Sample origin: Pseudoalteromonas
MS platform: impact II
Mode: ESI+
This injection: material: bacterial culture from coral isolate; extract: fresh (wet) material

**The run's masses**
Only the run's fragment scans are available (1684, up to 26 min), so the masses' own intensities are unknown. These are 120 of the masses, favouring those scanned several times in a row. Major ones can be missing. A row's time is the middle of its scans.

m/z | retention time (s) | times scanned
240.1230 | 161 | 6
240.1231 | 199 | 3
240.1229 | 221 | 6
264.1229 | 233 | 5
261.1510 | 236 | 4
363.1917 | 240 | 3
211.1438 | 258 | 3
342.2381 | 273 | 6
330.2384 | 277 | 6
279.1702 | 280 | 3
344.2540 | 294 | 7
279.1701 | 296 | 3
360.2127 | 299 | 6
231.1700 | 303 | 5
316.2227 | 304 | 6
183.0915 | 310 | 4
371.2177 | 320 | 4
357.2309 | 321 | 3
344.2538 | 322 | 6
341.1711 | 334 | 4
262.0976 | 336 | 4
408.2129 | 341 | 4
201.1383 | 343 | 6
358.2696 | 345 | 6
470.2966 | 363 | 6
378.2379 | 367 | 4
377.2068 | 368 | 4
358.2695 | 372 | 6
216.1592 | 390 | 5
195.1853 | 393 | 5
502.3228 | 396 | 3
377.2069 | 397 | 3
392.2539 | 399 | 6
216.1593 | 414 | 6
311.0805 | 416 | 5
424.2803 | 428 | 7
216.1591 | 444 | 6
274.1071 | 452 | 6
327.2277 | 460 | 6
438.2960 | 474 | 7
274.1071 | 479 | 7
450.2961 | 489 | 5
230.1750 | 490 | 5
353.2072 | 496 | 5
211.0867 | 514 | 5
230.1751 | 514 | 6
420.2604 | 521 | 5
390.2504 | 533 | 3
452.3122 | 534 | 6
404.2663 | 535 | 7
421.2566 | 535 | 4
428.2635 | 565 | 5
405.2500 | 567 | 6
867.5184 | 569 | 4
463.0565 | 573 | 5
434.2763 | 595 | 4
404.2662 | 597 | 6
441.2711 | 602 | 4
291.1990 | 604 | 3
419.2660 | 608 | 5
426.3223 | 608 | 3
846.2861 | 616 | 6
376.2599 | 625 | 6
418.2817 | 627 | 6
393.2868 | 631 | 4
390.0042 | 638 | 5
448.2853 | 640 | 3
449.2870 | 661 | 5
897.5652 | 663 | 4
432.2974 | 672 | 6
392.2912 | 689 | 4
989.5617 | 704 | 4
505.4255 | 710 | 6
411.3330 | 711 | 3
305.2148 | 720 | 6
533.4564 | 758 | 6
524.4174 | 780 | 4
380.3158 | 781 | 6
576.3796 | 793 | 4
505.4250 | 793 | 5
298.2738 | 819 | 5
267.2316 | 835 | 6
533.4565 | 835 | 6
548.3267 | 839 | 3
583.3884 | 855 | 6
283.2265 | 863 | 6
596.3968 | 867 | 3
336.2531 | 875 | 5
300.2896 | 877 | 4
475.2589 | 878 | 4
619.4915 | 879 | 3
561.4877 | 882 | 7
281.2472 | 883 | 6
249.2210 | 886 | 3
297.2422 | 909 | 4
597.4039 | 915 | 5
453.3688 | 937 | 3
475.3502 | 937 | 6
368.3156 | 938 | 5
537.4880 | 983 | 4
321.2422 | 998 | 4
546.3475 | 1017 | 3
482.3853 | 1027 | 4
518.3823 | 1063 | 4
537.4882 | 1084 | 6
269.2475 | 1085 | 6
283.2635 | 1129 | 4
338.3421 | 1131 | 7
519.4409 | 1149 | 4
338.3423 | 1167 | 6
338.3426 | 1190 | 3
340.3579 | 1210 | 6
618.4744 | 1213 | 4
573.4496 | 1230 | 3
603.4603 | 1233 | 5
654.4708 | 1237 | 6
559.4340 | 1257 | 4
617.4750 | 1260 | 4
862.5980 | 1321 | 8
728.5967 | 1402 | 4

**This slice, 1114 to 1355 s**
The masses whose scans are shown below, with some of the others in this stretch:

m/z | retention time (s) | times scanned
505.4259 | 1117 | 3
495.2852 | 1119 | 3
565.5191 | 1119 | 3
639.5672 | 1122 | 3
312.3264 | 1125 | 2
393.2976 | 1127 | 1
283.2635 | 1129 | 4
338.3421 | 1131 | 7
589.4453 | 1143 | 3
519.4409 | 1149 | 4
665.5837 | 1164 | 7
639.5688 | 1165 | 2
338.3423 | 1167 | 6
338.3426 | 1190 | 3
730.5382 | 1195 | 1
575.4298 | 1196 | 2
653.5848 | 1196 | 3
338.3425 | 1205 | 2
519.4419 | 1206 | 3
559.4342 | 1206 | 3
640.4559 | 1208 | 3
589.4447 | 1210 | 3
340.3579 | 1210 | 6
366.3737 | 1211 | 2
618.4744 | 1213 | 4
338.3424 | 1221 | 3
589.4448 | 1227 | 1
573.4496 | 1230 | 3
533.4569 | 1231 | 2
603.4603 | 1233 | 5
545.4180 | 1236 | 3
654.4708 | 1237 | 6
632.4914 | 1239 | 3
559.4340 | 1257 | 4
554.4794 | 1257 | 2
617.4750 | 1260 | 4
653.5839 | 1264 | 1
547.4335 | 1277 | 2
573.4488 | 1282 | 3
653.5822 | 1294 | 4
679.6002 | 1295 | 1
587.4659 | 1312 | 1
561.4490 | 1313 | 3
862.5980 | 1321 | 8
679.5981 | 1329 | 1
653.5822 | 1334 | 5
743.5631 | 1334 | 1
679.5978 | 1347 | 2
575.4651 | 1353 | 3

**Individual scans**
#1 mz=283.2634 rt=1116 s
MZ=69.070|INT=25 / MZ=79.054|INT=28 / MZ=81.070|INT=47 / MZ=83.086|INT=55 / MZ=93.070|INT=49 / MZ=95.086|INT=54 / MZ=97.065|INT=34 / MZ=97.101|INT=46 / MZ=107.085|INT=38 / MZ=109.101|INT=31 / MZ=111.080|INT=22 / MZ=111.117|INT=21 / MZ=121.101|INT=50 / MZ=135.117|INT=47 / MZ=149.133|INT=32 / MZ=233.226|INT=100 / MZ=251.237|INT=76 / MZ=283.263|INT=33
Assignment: Ion formula C18H35O2+; adduct and structure open. Class: Fatty Acyls.
Peak formulas, by exact mass:
69.070 = C5H9+
79.054 = C6H7+
81.070 = C6H9+
83.086 = C6H11+
93.070 = C7H9+
95.086 = C7H11+
97.065 = C6H9O+
97.101 = C7H13+
107.085 = C8H11+
109.101 = C8H13+
111.080 = C7H11O+
111.117 = C8H15+
121.101 = C9H13+
135.117 = C10H15+
149.133 = C11H17+
233.226 = C17H29+
251.237 = C17H31O+ (CH4O lost)
283.263 = C18H35O2+ precursor

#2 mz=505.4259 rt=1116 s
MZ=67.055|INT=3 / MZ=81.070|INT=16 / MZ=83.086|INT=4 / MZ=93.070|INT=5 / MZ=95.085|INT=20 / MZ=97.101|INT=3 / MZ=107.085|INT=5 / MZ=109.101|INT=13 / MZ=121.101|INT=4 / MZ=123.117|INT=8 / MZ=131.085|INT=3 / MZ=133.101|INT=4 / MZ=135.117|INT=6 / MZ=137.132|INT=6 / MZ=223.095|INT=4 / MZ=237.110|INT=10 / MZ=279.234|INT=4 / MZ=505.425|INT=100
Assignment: Ion formula C32H57O4+; adduct and structure open.
Peak formulas, by exact mass:
67.055 = C5H7+
81.070 = C6H9+
83.086 = C6H11+
93.070 = C7H9+
95.085 = C7H11+
97.101 = C7H13+
107.085 = C8H11+
109.101 = C8H13+
121.101 = C9H13+
123.117 = C9H15+
131.085 = C10H11+
133.101 = C10H13+
135.117 = C10H15+
137.132 = C10H17+
223.095 = C12H15O4+
505.425 = C32H57O4+ precursor

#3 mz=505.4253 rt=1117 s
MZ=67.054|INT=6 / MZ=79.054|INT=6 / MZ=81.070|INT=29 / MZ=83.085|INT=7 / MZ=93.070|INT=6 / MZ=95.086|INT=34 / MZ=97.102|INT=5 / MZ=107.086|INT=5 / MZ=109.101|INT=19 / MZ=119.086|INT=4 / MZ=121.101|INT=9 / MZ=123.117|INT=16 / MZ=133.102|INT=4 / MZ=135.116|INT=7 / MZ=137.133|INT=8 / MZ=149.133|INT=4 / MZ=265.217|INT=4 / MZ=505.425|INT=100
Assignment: Ion formula C32H57O4+; adduct and structure open.
Peak formulas, by exact mass:
67.054 = C5H7+
79.054 = C6H7+
81.070 = C6H9+
83.085 = C6H11+
93.070 = C7H9+
95.086 = C7H11+
97.102 = C7H13+
107.086 = C8H11+
109.101 = C8H13+
119.086 = C9H11+
121.101 = C9H13+
123.117 = C9H15+
133.102 = C10H13+
135.116 = C10H15+
137.133 = C10H17+
149.133 = C11H17+
265.217 = C17H29O2+
505.425 = C32H57O4+ precursor

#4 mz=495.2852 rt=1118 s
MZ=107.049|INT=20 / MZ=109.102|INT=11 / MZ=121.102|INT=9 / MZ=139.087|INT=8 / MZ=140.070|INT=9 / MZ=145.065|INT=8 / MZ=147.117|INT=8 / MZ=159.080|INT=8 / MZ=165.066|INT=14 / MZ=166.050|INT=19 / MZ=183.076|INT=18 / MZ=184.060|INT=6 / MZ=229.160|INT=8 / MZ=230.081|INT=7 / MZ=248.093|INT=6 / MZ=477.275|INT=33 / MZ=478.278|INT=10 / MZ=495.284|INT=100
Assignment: Ion C29H39N2O5+, likely [M+H]+ of C29H38N2O5; structure open.
Chance of each structure for C29H38N2O5 [M+H]+:
Ikarugamycin epoxide, CCC1C(C)CC2C3CC4C=CC(O)=C5C(=O)NC(CCCNC(=O)C=CCC4C3C3OC3C12)C5=O: 0.09
Xanthobaccin C, CCC1CC2CC3C4CC=CC(=O)NCCCC5NC(=O)C(=C5O)C(=O)C=CC4CC(=O)C3C2C1C: 0.09
none of these: 0.82
Peak formulas, by exact mass:
107.049 = C7H7O+
109.102 = C8H13+
121.102 = C9H13+
139.087 = C7H11N2O+
140.070 = C7H10NO2+
145.065 = C10H9O+
147.117 = C11H15+
159.080 = C11H11O+
165.066 = C8H9N2O2+
166.050 = C8H8NO3+
183.076 = C8H11N2O3+
184.060 = C8H10NO4+
230.081 = C13H12NO3+
248.093 = C13H14NO4+
477.275 = C29H37N2O4+ (H2O lost)
495.284 = C29H39N2O5+ precursor

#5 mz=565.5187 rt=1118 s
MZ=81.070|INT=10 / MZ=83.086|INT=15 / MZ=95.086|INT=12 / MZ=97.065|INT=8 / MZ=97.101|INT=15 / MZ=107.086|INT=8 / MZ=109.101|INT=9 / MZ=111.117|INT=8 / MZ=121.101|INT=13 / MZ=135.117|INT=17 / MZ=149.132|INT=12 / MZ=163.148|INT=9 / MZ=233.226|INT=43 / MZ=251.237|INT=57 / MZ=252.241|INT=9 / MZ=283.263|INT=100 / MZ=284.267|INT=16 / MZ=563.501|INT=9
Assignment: Ion formula C36H69O4+; adduct and structure open. Class: Fatty Acyls.
Peak formulas, by exact mass:
81.070 = C6H9+
83.086 = C6H11+
95.086 = C7H11+
97.065 = C6H9O+
97.101 = C7H13+
107.086 = C8H11+
109.101 = C8H13+
111.117 = C8H15+
121.101 = C9H13+
135.117 = C10H15+
149.132 = C11H17+
163.148 = C12H19+
233.226 = C17H29+
251.237 = C17H31O+
283.263 = C18H35O2+

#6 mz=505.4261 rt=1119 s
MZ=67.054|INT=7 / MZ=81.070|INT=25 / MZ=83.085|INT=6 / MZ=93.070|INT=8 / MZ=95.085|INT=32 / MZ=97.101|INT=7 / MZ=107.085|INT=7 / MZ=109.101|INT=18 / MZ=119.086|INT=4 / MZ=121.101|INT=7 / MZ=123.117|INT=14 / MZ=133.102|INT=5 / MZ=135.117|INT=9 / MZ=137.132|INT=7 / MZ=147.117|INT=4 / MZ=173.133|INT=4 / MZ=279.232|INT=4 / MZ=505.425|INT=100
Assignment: Ion formula C32H57O4+; adduct and structure open.
Peak formulas, by exact mass:
67.054 = C5H7+
81.070 = C6H9+
83.085 = C6H11+
93.070 = C7H9+
95.085 = C7H11+
97.101 = C7H13+
107.085 = C8H11+
109.101 = C8H13+
119.086 = C9H11+
121.101 = C9H13+
123.117 = C9H15+
133.102 = C10H13+
135.117 = C10H15+
137.132 = C10H17+
147.117 = C11H15+
173.133 = C13H17+
279.232 = C18H31O2+
505.425 = C32H57O4+ precursor

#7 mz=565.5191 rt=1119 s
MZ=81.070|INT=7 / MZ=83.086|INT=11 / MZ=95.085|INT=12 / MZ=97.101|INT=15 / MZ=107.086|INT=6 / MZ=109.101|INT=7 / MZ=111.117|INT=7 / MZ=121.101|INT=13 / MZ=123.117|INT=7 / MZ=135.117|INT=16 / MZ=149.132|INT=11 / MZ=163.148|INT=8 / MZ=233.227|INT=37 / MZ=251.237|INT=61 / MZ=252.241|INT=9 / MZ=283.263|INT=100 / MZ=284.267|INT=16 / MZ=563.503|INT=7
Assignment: Ion formula C36H69O4+; adduct and structure open. Class: Fatty Acyls.
Peak formulas, by exact mass:
81.070 = C6H9+
83.086 = C6H11+
95.085 = C7H11+
97.101 = C7H13+
107.086 = C8H11+
109.101 = C8H13+
111.117 = C8H15+
121.101 = C9H13+
123.117 = C9H15+
135.117 = C10H15+
149.132 = C11H17+
163.148 = C12H19+
233.227 = C17H29+
251.237 = C17H31O+
283.263 = C18H35O2+

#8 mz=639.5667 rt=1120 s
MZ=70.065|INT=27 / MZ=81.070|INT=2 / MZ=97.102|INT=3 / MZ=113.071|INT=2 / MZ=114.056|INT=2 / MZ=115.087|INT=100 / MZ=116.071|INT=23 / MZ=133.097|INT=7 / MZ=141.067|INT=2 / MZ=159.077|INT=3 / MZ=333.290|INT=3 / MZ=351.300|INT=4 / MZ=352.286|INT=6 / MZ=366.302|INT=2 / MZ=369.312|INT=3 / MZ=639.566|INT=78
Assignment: Ion C38H75N2O5+, likely [M+H]+ of C38H74N2O5; structure open. Class: Carboxylic acids and derivatives.
Chance of each structure for C38H74N2O5 [M+H]+:
CCCCCCCCCCCCCCCCC(=O)OC(CCCCCCCCCCCCC)CC(=O)NC(CCCN)C(=O)O (in silico): 0.08
CCCCCCCCCCCCCCCCC(=O)OC(CCCCCCCC)CCCCCCC(=O)NC(CCCN)C(=O)O: 0.03
CC(C)CCCCCCCCCCCCCC(=O)OC(CCCCCCCCCCC(C)C)CC(=O)NC(CCCN)C(=O)O (in silico): 0.03
none of these: 0.86
Peak formulas, by exact mass:
70.065 = C4H8N+
115.087 = C5H11N2O+
116.071 = C5H10NO2+
133.097 = C5H13N2O2+
352.286 = C21H38NO3+
639.566 = C38H75N2O5+ precursor

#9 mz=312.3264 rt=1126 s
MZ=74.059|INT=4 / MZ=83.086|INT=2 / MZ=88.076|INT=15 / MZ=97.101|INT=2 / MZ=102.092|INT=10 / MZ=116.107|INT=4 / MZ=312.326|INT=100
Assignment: Ion C20H42NO+, likely [M+H]+ of C20H41NO; structure open. Class: Fatty Acyls.
Chance of each structure for C20H41NO [M+H]+:
Icosanamide, CCCCCCCCCCCCCCCCCCCC(N)=O: 0.50
3,7,11,15-tetramethylhexadecanamide, CC(C)CCCC(C)CCCC(C)CCCC(C)CC(N)=O: 0.04
none of these: 0.46
Peak formulas, by exact mass:
74.059 = C3H8NO+
83.086 = C6H11+
88.076 = C4H10NO+
97.101 = C7H13+
102.092 = C5H12NO+
116.107 = C6H14NO+
312.326 = C20H42NO+ precursor

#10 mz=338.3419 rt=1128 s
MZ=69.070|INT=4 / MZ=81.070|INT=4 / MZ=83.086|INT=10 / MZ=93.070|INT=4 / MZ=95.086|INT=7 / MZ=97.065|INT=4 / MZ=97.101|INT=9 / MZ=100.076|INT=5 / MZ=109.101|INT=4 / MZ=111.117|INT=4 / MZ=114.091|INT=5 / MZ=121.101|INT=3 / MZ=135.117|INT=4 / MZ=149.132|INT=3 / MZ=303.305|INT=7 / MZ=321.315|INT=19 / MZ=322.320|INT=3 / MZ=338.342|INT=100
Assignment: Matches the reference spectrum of FA 22:1 amide: C22H43NO, ion [M+H]+. (fatty acid amide).
Peak formulas, by exact mass:
81.070 = C6H9+
83.086 = C6H11+
93.070 = C7H9+
95.086 = C7H11+
97.065 = C6H9O+
97.101 = C7H13+
100.076 = C5H10NO+
109.101 = C8H13+
111.117 = C8H15+
114.091 = C6H12NO+
121.101 = C9H13+
135.117 = C10H15+
149.132 = C11H17+
303.305 = C22H39+ (H2O + NH3 lost)
321.315 = C22H41O+ (NH3 lost)
338.342 = C22H44NO+ precursor

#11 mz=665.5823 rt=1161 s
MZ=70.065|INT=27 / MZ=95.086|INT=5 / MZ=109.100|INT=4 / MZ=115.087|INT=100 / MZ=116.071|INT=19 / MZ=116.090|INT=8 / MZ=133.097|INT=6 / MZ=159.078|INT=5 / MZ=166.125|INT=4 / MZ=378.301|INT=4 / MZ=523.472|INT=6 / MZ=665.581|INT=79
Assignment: [M+H]+ of C40H76N2O5; a weak lead is CCCCCCCCCC=CCCCCCCCCCC(=O)OC(CCCCCC)CCCCCCC(=O)NC(CCCN)C(=O)O or something close to it. Class: Carboxylic acids and derivatives.
Peak formulas, by exact mass:
70.065 = C4H8N+
95.086 = C7H11+
115.087 = C5H11N2O+
116.071 = C5H10NO2+
133.097 = C5H13N2O2+
378.301 = C23H40NO3+
523.472 = C33H63O4+
665.581 = C40H77N2O5+ precursor

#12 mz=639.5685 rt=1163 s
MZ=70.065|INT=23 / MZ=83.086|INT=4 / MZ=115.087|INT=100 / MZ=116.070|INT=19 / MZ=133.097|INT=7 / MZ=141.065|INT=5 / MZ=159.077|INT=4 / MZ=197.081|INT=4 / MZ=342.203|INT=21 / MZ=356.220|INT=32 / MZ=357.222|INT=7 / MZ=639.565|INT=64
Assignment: Ion C38H75N2O5+, likely [M+H]+ of C38H74N2O5; structure open. Class: Carboxylic acids and derivatives.
Chance of each structure for C38H74N2O5 [M+H]+:
CCCCCCCCCCCCCCCC(=O)OC(CCCCCCCCCCCCCC)CC(=O)NC(CCCN)C(=O)O: 0.14
CCCCCCCCCCCCCC(=O)OC(CCCCCCCCCC)CCCCCCCC(=O)NC(CCCN)C(=O)O: 0.06
CCCCCCCCCCCCCCC(=O)OC(CCCCCCCCC)CCCCCCCC(=O)NC(CCCN)C(=O)O: 0.05
5-amino-2-(9-tridecanoyloxyicosanoylamino)pentanoic acid, CCCCCCCCCCCCC(=O)OC(CCCCCCCCCCC)CCCCCCCC(=O)NC(CCCN)C(=O)O: 0.04
none of these: 0.71
Peak formulas, by exact mass:
70.065 = C4H8N+
115.087 = C5H11N2O+
116.070 = C5H10NO2+
133.097 = C5H13N2O2+
141.065 = C6H9N2O2+
159.077 = C6H11N2O3+
197.081 = C10H13O4+
639.565 = C38H75N2O5+ precursor

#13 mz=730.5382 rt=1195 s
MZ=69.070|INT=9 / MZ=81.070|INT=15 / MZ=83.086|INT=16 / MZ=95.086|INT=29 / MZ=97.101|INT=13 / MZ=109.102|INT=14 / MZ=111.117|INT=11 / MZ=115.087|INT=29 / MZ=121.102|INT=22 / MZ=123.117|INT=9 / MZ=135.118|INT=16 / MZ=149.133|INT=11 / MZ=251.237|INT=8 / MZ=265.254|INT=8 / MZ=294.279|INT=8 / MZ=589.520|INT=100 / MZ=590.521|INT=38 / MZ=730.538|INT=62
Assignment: Level 3: PE 35:2 | C40H76NO8P | [M+H]+.
Peak formulas, by exact mass:
69.070 = C5H9+
81.070 = C6H9+
83.086 = C6H11+
95.086 = C7H11+
97.101 = C7H13+
109.102 = C8H13+
111.117 = C8H15+
121.102 = C9H13+
123.117 = C9H15+
135.118 = C10H15+
149.133 = C11H17+
251.237 = C17H31O+
294.279 = C19H36NO+
589.520 = C38H69O4+
730.538 = C40H77NO8P+ precursor

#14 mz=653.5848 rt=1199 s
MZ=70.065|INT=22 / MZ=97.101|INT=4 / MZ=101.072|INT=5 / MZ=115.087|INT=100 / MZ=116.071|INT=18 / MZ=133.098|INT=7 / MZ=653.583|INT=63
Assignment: Ion C39H77N2O5+, likely [M+H]+ of C39H76N2O5; structure open. Class: Carboxylic acids and derivatives.
Chance of each structure for C39H76N2O5 [M+H]+:
CCCCCCCCCCCCCCCCC(=O)OC(CCCCCCCCCCCCCC)CC(=O)NC(CCCN)C(=O)O: 0.15
CC(C)CCCCCCCCCCCCCC(=O)OC(CCCCCCCCCCCC(C)C)CC(=O)NC(CCCN)C(=O)O (in silico): 0.06
CCCCCCCCCCCCCCCCC(=O)OC(CCCCCCCC)CCCCCCCC(=O)NC(CCCN)C(=O)O: 0.03
none of these: 0.76
Peak formulas, by exact mass:
70.065 = C4H8N+
97.101 = C7H13+
101.072 = C4H9N2O+
115.087 = C5H11N2O+
116.071 = C5H10NO2+
133.098 = C5H13N2O2+
653.583 = C39H77N2O5+ precursor

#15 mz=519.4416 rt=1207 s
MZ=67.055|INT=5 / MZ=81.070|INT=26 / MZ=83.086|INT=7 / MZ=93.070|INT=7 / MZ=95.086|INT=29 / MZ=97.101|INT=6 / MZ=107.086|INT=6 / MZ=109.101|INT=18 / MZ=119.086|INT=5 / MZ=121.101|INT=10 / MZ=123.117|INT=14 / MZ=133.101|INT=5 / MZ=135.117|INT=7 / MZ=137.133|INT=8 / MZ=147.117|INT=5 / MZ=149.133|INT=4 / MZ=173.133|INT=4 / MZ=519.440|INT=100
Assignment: Best ion formula, uncertain: C33H59O4+.
Peak formulas, by exact mass:
67.055 = C5H7+
81.070 = C6H9+
83.086 = C6H11+
93.070 = C7H9+
95.086 = C7H11+
97.101 = C7H13+
107.086 = C8H11+
109.101 = C8H13+
119.086 = C9H11+
121.101 = C9H13+
123.117 = C9H15+
133.101 = C10H13+
135.117 = C10H15+
137.133 = C10H17+
147.117 = C11H15+
149.133 = C11H17+
173.133 = C13H17+
519.440 = C33H59O4+ precursor

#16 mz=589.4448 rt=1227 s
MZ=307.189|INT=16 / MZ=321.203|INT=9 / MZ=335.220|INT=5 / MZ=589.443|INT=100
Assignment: Ion formula C34H62NaO6+; adduct and structure open.
Peak formulas, by exact mass:
307.189 = C18H27O4+
321.203 = C17H30NaO4+
335.220 = C18H32NaO4+
589.443 = C34H62NaO6+ precursor

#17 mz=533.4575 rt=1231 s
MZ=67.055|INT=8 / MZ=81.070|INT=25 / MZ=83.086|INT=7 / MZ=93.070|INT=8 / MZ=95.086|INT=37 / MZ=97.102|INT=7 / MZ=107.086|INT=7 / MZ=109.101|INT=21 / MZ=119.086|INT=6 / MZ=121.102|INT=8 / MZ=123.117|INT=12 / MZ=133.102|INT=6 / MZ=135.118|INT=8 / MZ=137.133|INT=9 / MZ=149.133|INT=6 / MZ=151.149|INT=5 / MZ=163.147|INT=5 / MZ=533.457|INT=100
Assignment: Best ion formula, uncertain: C34H61O4+.
Peak formulas, by exact mass:
67.055 = C5H7+
81.070 = C6H9+
83.086 = C6H11+
93.070 = C7H9+
95.086 = C7H11+
97.102 = C7H13+
107.086 = C8H11+
109.101 = C8H13+
119.086 = C9H11+
121.102 = C9H13+
123.117 = C9H15+
133.102 = C10H13+
135.118 = C10H15+
137.133 = C10H17+
149.133 = C11H17+
151.149 = C11H19+
163.147 = C12H19+
533.457 = C34H61O4+ precursor

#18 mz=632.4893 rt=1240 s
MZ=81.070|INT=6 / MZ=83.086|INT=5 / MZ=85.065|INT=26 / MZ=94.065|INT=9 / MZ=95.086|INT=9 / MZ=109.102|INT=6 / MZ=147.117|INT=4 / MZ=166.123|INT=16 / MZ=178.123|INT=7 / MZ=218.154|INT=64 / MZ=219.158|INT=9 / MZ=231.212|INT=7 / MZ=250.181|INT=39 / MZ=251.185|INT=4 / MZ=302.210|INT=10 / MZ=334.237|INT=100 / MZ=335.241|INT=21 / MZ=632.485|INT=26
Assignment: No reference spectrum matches. Formula candidates: C38H66NO6+ 0.76. Top candidate: [M+NH4]+ of C38H62O6. Under C38H66NO6+: fragment formulas: 334.237 C20H32NO3+, 302.210 C19H28NO2+, 250.181 C15H24NO2+, 218.154 C14H20NO+, 178.123 C11H16NO+, 166.123 C10H16NO+, 147.117 C11H15+, 109.102 C8H13+, 95.086 C7H11+, 85.065 C5H9O+, 83.086 C6H11+, 81.070 C6H9+.

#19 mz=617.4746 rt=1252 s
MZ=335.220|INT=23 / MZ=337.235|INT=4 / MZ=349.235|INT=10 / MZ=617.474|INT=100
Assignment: Ion formula C36H66NaO6+; adduct and structure open.
Peak formulas, by exact mass:
337.235 = C18H34NaO4+
349.235 = C19H34NaO4+
617.474 = C36H66NaO6+ precursor

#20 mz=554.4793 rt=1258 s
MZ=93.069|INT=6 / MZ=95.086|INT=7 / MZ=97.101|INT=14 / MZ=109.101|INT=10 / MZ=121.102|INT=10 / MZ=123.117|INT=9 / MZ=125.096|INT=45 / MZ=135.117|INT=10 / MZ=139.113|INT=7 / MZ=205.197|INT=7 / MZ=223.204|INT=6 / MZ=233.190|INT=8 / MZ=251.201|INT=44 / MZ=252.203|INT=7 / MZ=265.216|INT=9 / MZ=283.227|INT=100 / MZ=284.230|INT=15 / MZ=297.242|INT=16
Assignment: Best ion formula, uncertain: C33H64NO5+.
Peak formulas, by exact mass:
93.069 = C7H9+
95.086 = C7H11+
97.101 = C7H13+
109.101 = C8H13+
123.117 = C9H15+
125.096 = C8H13O+
135.117 = C10H15+
233.190 = C16H25O+
251.201 = C16H27O2+
265.216 = C17H29O2+
283.227 = C17H31O3+
297.242 = C18H33O3+

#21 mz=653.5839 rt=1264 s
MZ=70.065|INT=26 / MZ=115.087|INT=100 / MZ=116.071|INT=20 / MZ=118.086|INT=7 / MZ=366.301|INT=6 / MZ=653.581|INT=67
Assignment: Ion C39H77N2O5+, likely [M+H]+ of C39H76N2O5; structure open. Class: Carboxylic acids and derivatives.
Chance of each structure for C39H76N2O5 [M+H]+:
CCCCCCCCCCCCCCCCC(=O)OC(CCCCCCCCCCCCCC)CC(=O)NC(CCCN)C(=O)O: 0.15
CC(C)CCCCCCCCCCCCCC(=O)OC(CCCCCCCCCCCC(C)C)CC(=O)NC(CCCN)C(=O)O (in silico): 0.06
CCCCCCCCCCCCCCCCC(=O)OC(CCCCCCCC)CCCCCCCC(=O)NC(CCCN)C(=O)O: 0.03
none of these: 0.76
Peak formulas, by exact mass:
70.065 = C4H8N+
115.087 = C5H11N2O+
116.071 = C5H10NO2+
118.086 = C5H12NO2+
366.301 = C22H40NO3+
653.581 = C39H77N2O5+ precursor

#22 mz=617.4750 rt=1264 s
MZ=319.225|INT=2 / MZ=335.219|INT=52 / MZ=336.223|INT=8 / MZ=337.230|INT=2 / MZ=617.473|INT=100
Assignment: Ion formula C36H66NaO6+; adduct and structure open.
Peak formulas, by exact mass:
335.219 = C18H32NaO4+
617.473 = C36H66NaO6+ precursor

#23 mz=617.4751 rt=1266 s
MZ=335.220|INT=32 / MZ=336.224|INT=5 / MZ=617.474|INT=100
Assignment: Ion C36H66NaO6+, likely [M+Na]+ of C36H66O6; structure open.

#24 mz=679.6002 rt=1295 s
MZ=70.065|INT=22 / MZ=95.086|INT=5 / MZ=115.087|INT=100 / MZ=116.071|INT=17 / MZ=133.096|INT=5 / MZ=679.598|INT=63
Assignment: Ion formula C41H79N2O5+; adduct and structure open. Class: Carboxylic acids and derivatives.
Peak formulas, by exact mass:
70.065 = C4H8N+
95.086 = C7H11+
115.087 = C5H11N2O+
116.071 = C5H10NO2+
133.096 = C5H13N2O2+
679.598 = C41H79N2O5+ precursor

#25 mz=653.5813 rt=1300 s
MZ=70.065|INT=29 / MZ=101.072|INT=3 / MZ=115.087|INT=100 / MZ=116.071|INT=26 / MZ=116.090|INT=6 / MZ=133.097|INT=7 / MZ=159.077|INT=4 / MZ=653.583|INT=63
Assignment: Ion C39H77N2O5+, likely [M+H]+ of C39H76N2O5; structure open. Class: Carboxylic acids and derivatives.
Chance of each structure for C39H76N2O5 [M+H]+:
CCCCCCCCCCCCCCCCC(=O)OC(CCCCCCCCCCCCCC)CC(=O)NC(CCCN)C(=O)O: 0.15
CC(C)CCCCCCCCCCCCCC(=O)OC(CCCCCCCCCCCC(C)C)CC(=O)NC(CCCN)C(=O)O (in silico): 0.06
CCCCCCCCCCCCCCCCC(=O)OC(CCCCCCCC)CCCCCCCC(=O)NC(CCCN)C(=O)O: 0.03
none of these: 0.76
Peak formulas, by exact mass:
70.065 = C4H8N+
115.087 = C5H11N2O+
116.071 = C5H10NO2+
133.097 = C5H13N2O2+
653.583 = C39H77N2O5+ precursor

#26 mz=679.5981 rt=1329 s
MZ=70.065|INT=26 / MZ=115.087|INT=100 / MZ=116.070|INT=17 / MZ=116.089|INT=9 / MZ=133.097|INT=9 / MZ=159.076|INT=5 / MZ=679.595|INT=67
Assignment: Ion C41H79N2O5+, likely [M+H]+ of C41H78N2O5; structure open. Class: Carboxylic acids and derivatives.
Peak formulas, by exact mass:
70.065 = C4H8N+
115.087 = C5H11N2O+
116.070 = C5H10NO2+
133.097 = C5H13N2O2+
159.076 = C6H11N2O3+
679.595 = C41H79N2O5+ precursor

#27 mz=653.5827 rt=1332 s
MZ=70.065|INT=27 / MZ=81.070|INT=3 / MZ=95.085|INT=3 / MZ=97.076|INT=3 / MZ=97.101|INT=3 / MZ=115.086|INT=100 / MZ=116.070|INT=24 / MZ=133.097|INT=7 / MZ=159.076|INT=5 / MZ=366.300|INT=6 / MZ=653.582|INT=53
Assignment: Ion formula C39H77N2O5+; adduct and structure open. Class: Carboxylic acids and derivatives.
Peak formulas, by exact mass:
70.065 = C4H8N+
115.086 = C5H11N2O+
116.070 = C5H10NO2+
133.097 = C5H13N2O2+
159.076 = C6H11N2O3+
366.300 = C22H40NO3+
653.582 = C39H77N2O5+ precursor

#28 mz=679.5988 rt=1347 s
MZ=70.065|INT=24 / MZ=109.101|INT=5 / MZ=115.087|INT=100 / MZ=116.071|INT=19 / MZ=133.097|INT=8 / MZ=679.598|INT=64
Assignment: Ion formula C41H79N2O5+; adduct and structure open. Class: Carboxylic acids and derivatives.
Peak formulas, by exact mass:
70.065 = C4H8N+
109.101 = C8H13+
115.087 = C5H11N2O+
116.071 = C5H10NO2+
133.097 = C5H13N2O2+
679.598 = C41H79N2O5+ precursor

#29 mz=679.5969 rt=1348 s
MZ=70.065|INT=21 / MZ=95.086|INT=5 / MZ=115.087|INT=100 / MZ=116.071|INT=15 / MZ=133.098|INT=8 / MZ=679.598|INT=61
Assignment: Ion formula C41H79N2O5+; adduct and structure open. Class: Carboxylic acids and derivatives.
Peak formulas, by exact mass:
70.065 = C4H8N+
95.086 = C7H11+
115.087 = C5H11N2O+
116.071 = C5H10NO2+
133.098 = C5H13N2O2+
679.598 = C41H79N2O5+ precursor

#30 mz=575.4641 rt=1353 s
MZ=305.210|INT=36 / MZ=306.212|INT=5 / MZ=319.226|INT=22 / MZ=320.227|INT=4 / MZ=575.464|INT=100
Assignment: Ion C34H64NaO5+, likely [M+Na]+ of C34H64O5; structure open.

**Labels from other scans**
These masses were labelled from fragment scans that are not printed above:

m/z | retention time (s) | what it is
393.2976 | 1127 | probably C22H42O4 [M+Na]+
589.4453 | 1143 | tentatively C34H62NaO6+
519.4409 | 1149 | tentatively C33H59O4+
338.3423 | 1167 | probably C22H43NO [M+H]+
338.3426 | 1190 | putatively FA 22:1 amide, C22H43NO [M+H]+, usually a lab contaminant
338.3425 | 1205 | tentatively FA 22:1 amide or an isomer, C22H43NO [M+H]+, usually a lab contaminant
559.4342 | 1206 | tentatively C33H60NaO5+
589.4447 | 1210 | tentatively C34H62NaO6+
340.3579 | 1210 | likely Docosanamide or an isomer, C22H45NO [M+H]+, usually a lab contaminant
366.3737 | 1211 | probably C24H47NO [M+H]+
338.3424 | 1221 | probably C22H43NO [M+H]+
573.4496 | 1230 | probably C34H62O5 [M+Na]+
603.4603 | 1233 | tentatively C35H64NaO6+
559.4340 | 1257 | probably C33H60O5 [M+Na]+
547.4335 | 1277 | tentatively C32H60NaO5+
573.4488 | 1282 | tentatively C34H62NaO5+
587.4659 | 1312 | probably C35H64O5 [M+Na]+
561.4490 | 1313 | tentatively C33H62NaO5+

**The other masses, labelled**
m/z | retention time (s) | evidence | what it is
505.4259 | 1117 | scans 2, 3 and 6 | C32H57O4+
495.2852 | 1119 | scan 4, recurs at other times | probably C29H38N2O5 [M+H]+ (perhaps background, or a peak's tail)
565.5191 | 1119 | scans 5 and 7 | C36H69O4+
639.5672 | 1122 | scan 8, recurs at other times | probably C38H74N2O5 [M+H]+ (perhaps background, or a peak's tail)
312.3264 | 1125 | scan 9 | probably C20H41NO [M+H]+
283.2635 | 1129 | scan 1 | C18H35O2+
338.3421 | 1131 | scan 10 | putatively FA 22:1 amide, C22H43NO [M+H]+, usually a lab contaminant
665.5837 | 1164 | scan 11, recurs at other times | tentatively CCCCCCCCCC=CCCCCCCCCCC(=O)OC(CCCCCC)CCCCCCC(=O)NC(CCCN)C(=O)O or an isomer, C40H76N2O5 [M+H]+ (perhaps background, or a peak's tail)
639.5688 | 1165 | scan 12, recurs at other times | probably C38H74N2O5 [M+H]+ (perhaps background, or a peak's tail)
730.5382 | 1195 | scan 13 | PE 35:2, C40H76NO8P [M+H]+
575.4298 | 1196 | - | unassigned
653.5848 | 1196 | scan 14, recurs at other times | probably C39H76N2O5 [M+H]+ (perhaps background, or a peak's tail)
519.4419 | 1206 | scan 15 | tentatively C33H59O4+
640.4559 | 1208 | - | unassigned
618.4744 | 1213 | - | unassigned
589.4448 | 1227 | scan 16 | C34H62NaO6+
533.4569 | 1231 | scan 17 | tentatively C34H61O4+
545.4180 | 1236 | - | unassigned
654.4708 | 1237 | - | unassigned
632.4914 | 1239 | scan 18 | unassigned
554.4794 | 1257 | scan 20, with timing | probably [M+NH4]+ of the molecule that gives 559.4340 (C33H60O5)
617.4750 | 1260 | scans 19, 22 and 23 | probably C36H66O6 [M+Na]+
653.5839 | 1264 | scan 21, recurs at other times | probably C39H76N2O5 [M+H]+ (perhaps background, or a peak's tail)
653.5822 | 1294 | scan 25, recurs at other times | probably C39H76N2O5 [M+H]+ (perhaps background, or a peak's tail)
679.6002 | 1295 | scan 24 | C41H79N2O5+
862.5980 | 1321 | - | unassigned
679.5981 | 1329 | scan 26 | probably C41H78N2O5 [M+H]+
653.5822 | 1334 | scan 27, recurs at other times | C39H77N2O5+ (perhaps background, or a peak's tail)
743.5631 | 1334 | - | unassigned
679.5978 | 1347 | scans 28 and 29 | C41H79N2O5+
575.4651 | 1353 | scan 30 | probably C34H64O5 [M+Na]+

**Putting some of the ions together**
- At 1257 s, 2 masses probably come from one molecule, C33H60O5: 559.4340 [M+Na]+ and 554.4794 [M+NH4]+.